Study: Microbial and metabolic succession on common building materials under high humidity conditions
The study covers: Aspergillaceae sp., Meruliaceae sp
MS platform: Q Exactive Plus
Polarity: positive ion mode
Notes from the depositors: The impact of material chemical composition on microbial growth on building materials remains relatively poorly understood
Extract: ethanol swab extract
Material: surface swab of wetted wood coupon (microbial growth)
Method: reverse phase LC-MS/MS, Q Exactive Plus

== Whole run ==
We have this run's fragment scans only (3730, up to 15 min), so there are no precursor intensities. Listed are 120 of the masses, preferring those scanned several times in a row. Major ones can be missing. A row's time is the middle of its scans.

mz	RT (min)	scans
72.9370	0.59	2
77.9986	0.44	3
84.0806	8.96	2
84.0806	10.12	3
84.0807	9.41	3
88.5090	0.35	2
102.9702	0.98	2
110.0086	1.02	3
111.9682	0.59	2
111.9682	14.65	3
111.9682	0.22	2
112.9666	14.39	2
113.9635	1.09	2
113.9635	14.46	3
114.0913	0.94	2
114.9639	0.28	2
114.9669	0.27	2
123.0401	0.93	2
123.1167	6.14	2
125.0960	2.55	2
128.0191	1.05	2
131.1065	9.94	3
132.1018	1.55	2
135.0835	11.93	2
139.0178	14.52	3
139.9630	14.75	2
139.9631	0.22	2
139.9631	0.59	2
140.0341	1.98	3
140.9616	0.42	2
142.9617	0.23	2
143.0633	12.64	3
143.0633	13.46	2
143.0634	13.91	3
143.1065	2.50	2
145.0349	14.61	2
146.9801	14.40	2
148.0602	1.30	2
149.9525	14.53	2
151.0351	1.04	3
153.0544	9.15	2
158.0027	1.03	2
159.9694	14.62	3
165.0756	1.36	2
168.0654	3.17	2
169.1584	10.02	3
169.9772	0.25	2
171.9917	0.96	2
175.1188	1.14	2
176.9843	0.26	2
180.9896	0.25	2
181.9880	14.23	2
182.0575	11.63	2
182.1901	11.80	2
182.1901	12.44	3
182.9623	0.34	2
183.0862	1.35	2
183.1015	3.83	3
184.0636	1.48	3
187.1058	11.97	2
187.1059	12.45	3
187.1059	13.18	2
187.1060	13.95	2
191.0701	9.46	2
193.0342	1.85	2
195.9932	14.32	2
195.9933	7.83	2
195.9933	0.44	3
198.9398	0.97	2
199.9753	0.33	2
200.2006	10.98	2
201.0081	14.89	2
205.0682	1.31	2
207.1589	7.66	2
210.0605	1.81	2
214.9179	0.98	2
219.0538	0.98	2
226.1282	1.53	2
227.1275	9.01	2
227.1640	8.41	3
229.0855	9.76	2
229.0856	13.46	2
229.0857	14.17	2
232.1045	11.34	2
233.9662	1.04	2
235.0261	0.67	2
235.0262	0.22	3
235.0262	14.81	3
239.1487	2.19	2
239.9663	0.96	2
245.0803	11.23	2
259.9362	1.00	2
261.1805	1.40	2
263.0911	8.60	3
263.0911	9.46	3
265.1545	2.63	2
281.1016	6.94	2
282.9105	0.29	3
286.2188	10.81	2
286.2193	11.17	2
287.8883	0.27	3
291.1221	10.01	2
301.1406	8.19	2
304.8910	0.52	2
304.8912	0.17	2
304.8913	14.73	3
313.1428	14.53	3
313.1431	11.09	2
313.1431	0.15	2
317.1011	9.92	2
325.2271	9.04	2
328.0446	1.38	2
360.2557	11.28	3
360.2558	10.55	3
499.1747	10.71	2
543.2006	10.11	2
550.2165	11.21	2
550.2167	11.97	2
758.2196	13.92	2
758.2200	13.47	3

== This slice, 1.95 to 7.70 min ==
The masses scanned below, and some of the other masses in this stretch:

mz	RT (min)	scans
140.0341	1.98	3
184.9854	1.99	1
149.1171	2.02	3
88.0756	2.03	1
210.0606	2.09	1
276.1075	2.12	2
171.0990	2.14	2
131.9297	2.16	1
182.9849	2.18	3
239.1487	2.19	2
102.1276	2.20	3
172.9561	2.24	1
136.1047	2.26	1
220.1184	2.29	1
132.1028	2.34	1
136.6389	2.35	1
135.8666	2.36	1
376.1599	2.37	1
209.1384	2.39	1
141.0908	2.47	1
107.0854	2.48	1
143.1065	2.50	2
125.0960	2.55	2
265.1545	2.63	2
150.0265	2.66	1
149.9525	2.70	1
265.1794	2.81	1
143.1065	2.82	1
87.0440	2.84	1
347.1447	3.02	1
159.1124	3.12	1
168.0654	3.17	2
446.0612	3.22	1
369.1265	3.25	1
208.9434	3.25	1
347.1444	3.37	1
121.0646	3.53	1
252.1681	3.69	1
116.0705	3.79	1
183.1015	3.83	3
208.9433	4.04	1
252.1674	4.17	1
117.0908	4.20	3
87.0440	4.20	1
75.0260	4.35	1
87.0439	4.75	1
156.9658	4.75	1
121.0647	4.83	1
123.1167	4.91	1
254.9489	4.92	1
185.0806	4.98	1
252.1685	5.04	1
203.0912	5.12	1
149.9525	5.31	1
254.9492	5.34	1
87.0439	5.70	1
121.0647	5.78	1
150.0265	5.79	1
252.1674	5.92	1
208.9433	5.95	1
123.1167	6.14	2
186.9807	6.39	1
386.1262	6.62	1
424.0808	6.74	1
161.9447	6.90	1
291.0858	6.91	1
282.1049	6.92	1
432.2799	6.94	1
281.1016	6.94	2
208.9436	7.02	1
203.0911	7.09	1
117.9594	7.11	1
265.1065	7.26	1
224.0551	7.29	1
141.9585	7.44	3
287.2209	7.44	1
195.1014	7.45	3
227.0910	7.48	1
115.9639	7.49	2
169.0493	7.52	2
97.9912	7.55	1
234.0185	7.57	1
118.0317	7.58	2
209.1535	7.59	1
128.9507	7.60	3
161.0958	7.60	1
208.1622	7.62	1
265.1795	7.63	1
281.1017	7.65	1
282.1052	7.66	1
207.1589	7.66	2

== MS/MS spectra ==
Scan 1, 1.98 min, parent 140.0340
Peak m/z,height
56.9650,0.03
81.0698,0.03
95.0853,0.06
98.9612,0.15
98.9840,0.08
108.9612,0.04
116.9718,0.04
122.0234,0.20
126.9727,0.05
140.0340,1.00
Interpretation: Ion C6H6NO3+, likely [M+H]+ of C6H5NO3; structure open.

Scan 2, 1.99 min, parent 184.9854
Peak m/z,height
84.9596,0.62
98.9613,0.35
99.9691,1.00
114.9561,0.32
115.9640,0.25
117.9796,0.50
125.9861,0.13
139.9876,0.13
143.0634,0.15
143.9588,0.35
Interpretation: Reads as inorganic or metal-containing ion. Confidence 0.80.

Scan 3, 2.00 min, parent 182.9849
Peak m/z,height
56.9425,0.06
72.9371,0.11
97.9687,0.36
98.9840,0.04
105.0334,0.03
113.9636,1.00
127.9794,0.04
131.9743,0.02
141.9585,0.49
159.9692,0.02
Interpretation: Reads as inorganic or metal-containing ion. Confidence 0.80.

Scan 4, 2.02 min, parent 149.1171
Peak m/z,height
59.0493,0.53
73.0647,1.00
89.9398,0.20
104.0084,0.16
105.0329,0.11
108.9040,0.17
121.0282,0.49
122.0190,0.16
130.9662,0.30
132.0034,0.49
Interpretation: Ion C7H17O3+, likely [M+H]+ of C7H16O3; structure open.

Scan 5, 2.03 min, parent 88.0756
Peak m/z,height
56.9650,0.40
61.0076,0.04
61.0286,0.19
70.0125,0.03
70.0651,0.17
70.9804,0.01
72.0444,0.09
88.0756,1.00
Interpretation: Ion C4H10NO+, likely [M+H]+ of C4H9NO; structure open.

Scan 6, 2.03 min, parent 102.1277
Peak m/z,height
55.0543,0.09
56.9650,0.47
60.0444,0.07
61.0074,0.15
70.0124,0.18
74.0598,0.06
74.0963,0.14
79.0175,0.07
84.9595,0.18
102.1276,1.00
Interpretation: Ion formula C6H16N+; adduct and structure open.

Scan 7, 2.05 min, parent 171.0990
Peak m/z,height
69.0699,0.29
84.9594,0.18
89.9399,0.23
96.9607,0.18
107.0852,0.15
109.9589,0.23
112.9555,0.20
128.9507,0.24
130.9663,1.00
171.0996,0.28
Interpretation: Ion formula C7H16NaO3+; adduct and structure open. Another ion of the same compound would help confirm this. Some main peaks are unassigned, so the spectrum may be mixed.

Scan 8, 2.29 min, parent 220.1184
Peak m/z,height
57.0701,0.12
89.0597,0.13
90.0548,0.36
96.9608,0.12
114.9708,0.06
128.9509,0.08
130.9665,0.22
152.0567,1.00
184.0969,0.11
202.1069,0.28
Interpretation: Ion formula C9H18NO5+; adduct and structure open. This scan alone may not settle the call.

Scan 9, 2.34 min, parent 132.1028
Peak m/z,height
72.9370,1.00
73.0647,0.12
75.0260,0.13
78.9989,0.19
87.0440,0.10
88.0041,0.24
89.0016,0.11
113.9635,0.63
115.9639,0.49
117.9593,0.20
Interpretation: Losses from the precursor: C2H7N to 87.0440. By mass alone: 87.0440 C4H7O2+, 73.0647 C4H9O+. Formula: undetermined. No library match.

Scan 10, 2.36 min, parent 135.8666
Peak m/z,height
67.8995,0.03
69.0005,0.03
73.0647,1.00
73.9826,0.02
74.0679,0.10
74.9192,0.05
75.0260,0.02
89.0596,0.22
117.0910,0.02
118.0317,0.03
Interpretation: Formula: undetermined. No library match.

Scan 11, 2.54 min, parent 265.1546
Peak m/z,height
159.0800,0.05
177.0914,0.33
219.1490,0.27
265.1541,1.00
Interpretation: Ion formula C14H21N2O3+; adduct and structure open. Confidence 0.98.
Fragment ions: 265.1541 = C14H21N2O3+ precursor; 219.1490 = C13H19N2O+ (loss of CH2O2); 177.0914 = C11H13O2+ (loss of C3H8N2O); 159.0800 = C11H11O+

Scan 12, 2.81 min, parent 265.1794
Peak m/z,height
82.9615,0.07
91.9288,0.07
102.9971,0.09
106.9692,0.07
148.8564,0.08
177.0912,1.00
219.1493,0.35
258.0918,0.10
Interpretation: Best ion formula, uncertain: C16H25O3+. Confidence 0.66.
Fragment ions: 177.0912 = C11H13O2+ (loss of C5H12O)

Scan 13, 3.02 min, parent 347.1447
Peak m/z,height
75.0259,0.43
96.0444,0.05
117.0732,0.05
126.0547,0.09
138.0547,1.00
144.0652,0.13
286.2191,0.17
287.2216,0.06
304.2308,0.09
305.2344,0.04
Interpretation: Best ion formula, uncertain: C14H23N2O8+. Confidence 0.58.
Fragment ions: 144.0652 = C6H10NO3+; 138.0547 = C7H8NO2+; 126.0547 = C6H8NO2+; 96.0444 = C5H6NO+
Ranked candidates for C14H24N2O9 [M+H-H2O]+: (NAM)-A, CC(=O)NC1C(O)OC(CO)C(O)C1OC(C)C(=O)NC(C)C(=O)O (0.11); something else (0.89)

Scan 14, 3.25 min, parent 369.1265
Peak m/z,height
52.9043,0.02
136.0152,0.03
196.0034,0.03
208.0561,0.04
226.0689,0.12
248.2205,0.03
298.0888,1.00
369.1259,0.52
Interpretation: Ranked ion formulas (unconfirmed): C20H21N2O3S+ 0.81; C14H22N2NaO8+ 0.15. If right, neutral C20H20N2O3S, [M+H]+. Assuming C20H21N2O3S+: fragment formulas: 298.0888 C17H16NO2S+, 226.0689 C14H12NS+. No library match.

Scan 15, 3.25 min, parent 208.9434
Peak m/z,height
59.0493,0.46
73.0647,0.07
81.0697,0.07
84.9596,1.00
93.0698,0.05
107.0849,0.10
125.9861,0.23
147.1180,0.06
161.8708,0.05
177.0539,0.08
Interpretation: Reads as inorganic or metal-containing ion. Confidence 0.80.

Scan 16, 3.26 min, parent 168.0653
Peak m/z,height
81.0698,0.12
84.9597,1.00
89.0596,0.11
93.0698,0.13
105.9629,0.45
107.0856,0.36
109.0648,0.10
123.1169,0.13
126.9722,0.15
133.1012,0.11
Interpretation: Best ion formula, uncertain: C8H10NO3+. Some main peaks are unassigned, so the spectrum may be mixed.

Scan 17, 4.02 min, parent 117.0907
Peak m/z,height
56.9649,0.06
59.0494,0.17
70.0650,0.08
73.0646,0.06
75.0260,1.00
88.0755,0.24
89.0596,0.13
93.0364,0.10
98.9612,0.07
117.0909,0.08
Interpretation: Ion formula C6H13O2+; adduct and structure open. This scan alone may not settle the call. Some main peaks are unassigned, so the spectrum may be mixed.

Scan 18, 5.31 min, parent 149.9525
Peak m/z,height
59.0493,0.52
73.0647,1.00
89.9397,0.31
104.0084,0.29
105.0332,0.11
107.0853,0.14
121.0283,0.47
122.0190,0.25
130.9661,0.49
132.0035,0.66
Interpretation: Formula: undetermined. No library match.

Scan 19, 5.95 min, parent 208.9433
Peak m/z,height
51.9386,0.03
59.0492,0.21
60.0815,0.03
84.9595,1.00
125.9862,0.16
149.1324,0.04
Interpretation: Reads as inorganic or metal-containing ion. Confidence 0.80.

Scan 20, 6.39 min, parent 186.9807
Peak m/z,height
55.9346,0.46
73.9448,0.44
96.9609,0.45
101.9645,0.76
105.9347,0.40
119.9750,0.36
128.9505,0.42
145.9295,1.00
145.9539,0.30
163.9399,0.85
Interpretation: Reads as inorganic or metal-containing ion. Confidence 0.80.

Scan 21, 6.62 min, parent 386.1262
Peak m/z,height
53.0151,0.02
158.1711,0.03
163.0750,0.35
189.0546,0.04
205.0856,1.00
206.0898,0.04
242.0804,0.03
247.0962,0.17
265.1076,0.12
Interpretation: Ranked ion formulas (unconfirmed): C17H24NO7S+ 0.54. Assuming C17H24NO7S+: fragments: 265.1076 C14H17O5+, 247.0962 C14H15O4+, 205.0856 C12H13O3+, 163.0750 C10H11O2+. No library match.

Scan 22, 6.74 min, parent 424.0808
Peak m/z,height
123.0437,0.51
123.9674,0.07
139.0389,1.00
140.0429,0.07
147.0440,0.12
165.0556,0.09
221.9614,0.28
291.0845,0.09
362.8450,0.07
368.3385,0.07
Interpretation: By mass alone: 139.0389 C7H7O3+, 123.0437 C7H7O2+. Formula: undetermined. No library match.

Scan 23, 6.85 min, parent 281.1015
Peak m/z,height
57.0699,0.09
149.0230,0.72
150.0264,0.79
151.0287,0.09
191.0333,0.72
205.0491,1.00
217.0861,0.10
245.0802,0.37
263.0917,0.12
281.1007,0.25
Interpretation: Ion C14H17O6+, likely [M+H]+ of C14H16O6; structure open. Confidence 0.99. Likely class: Coumarins and derivatives.
Fragment ions: 281.1007 = C14H17O6+ precursor; 263.0917 = C14H15O5+ (loss of H2O); 245.0802 = C14H13O4+ (loss of 2 H2O); 217.0861 = C13H13O3+ (loss of CH2O2 + H2O); 205.0491 = C11H9O4+ (loss of C3H8O2); 191.0333 = C10H7O4+ (loss of C4H10O2); 149.0230 = C8H5O3+; 57.0699 = C4H9+
Ranked candidates for C14H16O6 [M+H]+: 7-hydroxy-6-(1,2,3-trihydroxy-3-methylbutyl)chromen-2-one, CC(C)(O)C(O)C(O)c1cc2ccc(=O)oc2cc1O (0.12); 7-hydroxy-3-(1,2,3-trihydroxy-3-methylbutyl)chromen-2-one, CC(C)(O)C(O)C(O)c1cc2ccc(O)cc2oc1=O (0.11); something else (0.77)

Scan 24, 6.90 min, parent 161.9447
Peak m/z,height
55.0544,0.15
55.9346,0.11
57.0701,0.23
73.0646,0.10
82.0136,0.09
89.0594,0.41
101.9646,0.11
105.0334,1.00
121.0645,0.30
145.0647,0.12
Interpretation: Formula: undetermined. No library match.

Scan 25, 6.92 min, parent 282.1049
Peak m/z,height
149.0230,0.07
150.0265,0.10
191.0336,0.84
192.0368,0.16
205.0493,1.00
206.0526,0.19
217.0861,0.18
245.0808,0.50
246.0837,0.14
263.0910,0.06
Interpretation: Ion C14H17O6+, likely [M+H]+ of C14H16O6; structure open. The selected precursor is its M+1 isotope peak. Confidence 0.86.

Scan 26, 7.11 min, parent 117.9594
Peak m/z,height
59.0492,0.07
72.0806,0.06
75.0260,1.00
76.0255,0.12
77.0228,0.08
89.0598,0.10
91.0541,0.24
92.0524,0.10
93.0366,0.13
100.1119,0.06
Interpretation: Formula: undetermined. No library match.

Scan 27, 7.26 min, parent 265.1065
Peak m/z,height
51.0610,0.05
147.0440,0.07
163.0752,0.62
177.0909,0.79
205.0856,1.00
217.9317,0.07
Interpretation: Ion formula C14H17O5+; adduct and structure open. Confidence 1.00.
Fragment ions: 205.0856 = C12H13O3+ (loss of C2H4O2); 177.0909 = C11H13O2+ (loss of C3H4O3); 163.0752 = C10H11O2+; 147.0440 = C9H7O2+

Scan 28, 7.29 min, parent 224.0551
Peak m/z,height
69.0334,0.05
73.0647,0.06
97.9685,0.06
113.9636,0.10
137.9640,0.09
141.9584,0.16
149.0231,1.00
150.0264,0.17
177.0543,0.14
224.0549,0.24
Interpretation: Ion formula C10H10NO5+; adduct and structure open. Confidence 0.99.
Fragment ions: 224.0549 = C10H10NO5+ precursor; 149.0231 = C8H5O3+ (loss of C2H5NO2); 69.0334 = C4H5O+

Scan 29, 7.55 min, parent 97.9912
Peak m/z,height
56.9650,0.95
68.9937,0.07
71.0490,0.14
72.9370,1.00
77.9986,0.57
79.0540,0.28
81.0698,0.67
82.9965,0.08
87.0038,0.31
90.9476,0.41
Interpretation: Formula: undetermined. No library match.

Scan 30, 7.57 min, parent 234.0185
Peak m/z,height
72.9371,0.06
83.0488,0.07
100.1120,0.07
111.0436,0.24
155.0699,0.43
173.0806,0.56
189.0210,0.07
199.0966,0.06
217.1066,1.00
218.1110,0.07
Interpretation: By mass alone: 83.0488 C5H7O+. Formula: undetermined. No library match.

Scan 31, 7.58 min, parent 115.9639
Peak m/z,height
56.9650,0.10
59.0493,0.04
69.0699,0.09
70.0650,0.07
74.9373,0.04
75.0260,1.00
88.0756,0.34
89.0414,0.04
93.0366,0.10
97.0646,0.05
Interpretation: Formula: undetermined. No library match.

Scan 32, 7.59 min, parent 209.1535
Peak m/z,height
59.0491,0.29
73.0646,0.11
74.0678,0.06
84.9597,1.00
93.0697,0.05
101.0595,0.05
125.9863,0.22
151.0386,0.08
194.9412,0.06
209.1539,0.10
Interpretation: Ion formula C13H21O2+; adduct and structure open. This scan alone may not settle the call. Some main peaks are unassigned, so the spectrum may be mixed.

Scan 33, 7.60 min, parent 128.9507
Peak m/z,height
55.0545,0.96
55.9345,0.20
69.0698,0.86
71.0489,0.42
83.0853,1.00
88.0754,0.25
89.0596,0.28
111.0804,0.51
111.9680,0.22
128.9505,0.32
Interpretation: Formula: undetermined. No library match.

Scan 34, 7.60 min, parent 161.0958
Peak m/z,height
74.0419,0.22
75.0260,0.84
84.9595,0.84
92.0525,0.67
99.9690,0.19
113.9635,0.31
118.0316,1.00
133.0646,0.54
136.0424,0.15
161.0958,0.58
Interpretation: Best ion formula, uncertain: C11H13O+. May be an in-source fragment. Some main peaks are unassigned, so the spectrum may be mixed.

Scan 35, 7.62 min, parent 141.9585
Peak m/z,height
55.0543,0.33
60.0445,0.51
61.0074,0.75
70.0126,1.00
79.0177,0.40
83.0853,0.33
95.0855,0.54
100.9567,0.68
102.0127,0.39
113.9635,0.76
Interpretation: Likely iron adduct ion: FeC3H4NO2+. This scan alone may not settle the call. Confidence 0.95.

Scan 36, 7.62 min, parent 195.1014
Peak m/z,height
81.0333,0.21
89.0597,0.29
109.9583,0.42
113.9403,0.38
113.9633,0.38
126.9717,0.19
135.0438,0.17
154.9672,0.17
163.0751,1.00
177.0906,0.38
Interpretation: Ion C11H15O3+, likely [M+H]+ of C11H14O3; structure open.

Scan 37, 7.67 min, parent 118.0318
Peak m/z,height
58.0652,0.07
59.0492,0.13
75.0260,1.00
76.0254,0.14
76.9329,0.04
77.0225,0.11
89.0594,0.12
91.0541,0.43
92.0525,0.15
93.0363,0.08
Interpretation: Likely aluminium adduct ion: AlC2H7N2O2+. Confidence 0.63.

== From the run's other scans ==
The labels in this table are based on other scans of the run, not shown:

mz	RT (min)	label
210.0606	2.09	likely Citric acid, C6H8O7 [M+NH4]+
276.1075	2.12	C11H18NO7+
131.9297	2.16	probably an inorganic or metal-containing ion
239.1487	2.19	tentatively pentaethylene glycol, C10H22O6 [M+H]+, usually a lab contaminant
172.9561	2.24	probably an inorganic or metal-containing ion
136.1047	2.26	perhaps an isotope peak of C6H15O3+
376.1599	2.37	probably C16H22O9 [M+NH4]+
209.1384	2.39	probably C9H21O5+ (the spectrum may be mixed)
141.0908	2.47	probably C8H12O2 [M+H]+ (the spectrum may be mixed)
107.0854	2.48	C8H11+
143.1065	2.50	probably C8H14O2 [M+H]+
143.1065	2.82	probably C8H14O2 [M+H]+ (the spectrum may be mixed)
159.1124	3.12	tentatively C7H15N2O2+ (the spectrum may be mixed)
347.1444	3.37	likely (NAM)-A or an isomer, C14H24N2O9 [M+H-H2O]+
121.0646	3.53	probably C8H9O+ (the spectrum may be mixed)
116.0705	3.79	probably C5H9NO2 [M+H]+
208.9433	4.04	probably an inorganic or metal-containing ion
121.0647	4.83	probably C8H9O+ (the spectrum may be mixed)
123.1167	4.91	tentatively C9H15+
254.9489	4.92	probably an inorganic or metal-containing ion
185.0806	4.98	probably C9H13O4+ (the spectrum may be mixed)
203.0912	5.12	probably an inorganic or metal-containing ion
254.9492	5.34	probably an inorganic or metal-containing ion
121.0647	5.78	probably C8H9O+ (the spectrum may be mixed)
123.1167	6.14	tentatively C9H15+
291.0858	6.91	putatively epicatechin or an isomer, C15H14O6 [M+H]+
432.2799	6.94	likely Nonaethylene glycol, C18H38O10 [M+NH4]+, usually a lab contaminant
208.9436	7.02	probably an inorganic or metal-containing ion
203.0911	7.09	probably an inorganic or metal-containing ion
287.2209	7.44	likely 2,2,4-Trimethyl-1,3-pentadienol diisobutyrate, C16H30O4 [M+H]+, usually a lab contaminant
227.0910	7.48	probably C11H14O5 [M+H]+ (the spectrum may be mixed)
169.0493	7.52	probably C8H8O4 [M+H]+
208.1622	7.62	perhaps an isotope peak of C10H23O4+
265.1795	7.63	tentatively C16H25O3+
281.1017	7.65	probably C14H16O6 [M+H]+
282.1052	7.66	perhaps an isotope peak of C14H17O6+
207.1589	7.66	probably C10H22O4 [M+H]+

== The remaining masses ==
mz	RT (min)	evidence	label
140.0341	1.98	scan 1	probably C6H5NO3 [M+H]+
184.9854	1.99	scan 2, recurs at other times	probably an inorganic or metal-containing ion (perhaps background, or a peak's tail)
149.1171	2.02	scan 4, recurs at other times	probably C7H16O3 [M+H]+ (perhaps background, or a peak's tail)
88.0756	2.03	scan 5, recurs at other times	probably C4H9NO [M+H]+ (perhaps background, or a peak's tail)
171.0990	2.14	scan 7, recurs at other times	probably C7H16NaO3+ (the spectrum may be mixed) (perhaps background, or a peak's tail)
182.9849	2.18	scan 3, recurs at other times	probably an inorganic or metal-containing ion (perhaps background, or a peak's tail)
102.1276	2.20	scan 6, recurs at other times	probably C6H16N+ (perhaps background, or a peak's tail)
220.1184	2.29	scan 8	probably C9H18NO5+
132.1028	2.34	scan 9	no label
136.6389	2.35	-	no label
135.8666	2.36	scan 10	no label
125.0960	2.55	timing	probably [M+H-H2O]+ of the molecule that gives 143.1065 (C8H14O2)
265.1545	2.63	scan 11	C14H21N2O3+
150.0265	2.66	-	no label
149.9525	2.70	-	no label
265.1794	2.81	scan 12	tentatively C16H25O3+
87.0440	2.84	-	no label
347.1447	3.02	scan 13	tentatively C14H23N2O8+
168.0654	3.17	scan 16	tentatively C8H10NO3+ (the spectrum may be mixed)
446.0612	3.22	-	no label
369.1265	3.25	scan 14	no label
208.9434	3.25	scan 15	probably an inorganic or metal-containing ion
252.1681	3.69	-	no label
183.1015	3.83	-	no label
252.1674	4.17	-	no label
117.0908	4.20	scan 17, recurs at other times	probably C6H13O2+ (the spectrum may be mixed) (perhaps background, or a peak's tail)
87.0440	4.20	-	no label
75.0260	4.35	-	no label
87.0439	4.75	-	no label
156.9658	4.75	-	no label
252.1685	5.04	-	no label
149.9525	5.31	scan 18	no label
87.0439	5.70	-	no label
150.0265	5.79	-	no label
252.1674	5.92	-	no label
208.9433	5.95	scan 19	probably an inorganic or metal-containing ion
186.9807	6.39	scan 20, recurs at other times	probably an inorganic or metal-containing ion (perhaps background, or a peak's tail)
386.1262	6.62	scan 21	no label
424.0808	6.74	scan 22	no label
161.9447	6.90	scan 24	no label
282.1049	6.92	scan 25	perhaps an isotope peak of C14H17O6+
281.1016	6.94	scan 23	probably C14H16O6 [M+H]+
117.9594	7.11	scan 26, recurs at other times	no label (perhaps background, or a peak's tail)
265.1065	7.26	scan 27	C14H17O5+
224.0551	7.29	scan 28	C10H10NO5+
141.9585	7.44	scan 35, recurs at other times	probably an iron adduct ion (perhaps background, or a peak's tail)
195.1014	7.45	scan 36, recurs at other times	probably C11H14O3 [M+H]+ (perhaps background, or a peak's tail)
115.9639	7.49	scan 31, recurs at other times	no label (perhaps background, or a peak's tail)
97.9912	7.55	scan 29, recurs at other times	no label (perhaps background, or a peak's tail)
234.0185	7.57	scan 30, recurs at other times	no label (perhaps background, or a peak's tail)
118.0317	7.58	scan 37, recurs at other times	probably an aluminium adduct ion (perhaps background, or a peak's tail)
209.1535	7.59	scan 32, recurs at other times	probably C13H21O2+ (the spectrum may be mixed) (perhaps background, or a peak's tail)
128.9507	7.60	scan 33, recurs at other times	no label (perhaps background, or a peak's tail)
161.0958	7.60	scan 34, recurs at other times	tentatively C11H13O+ (the spectrum may be mixed) (perhaps background, or a peak's tail)

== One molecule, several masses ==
- At 2.50 min, 2 masses probably come from one molecule, C8H14O2: 143.1065 [M+H]+ and 125.0960 [M+H-H2O]+.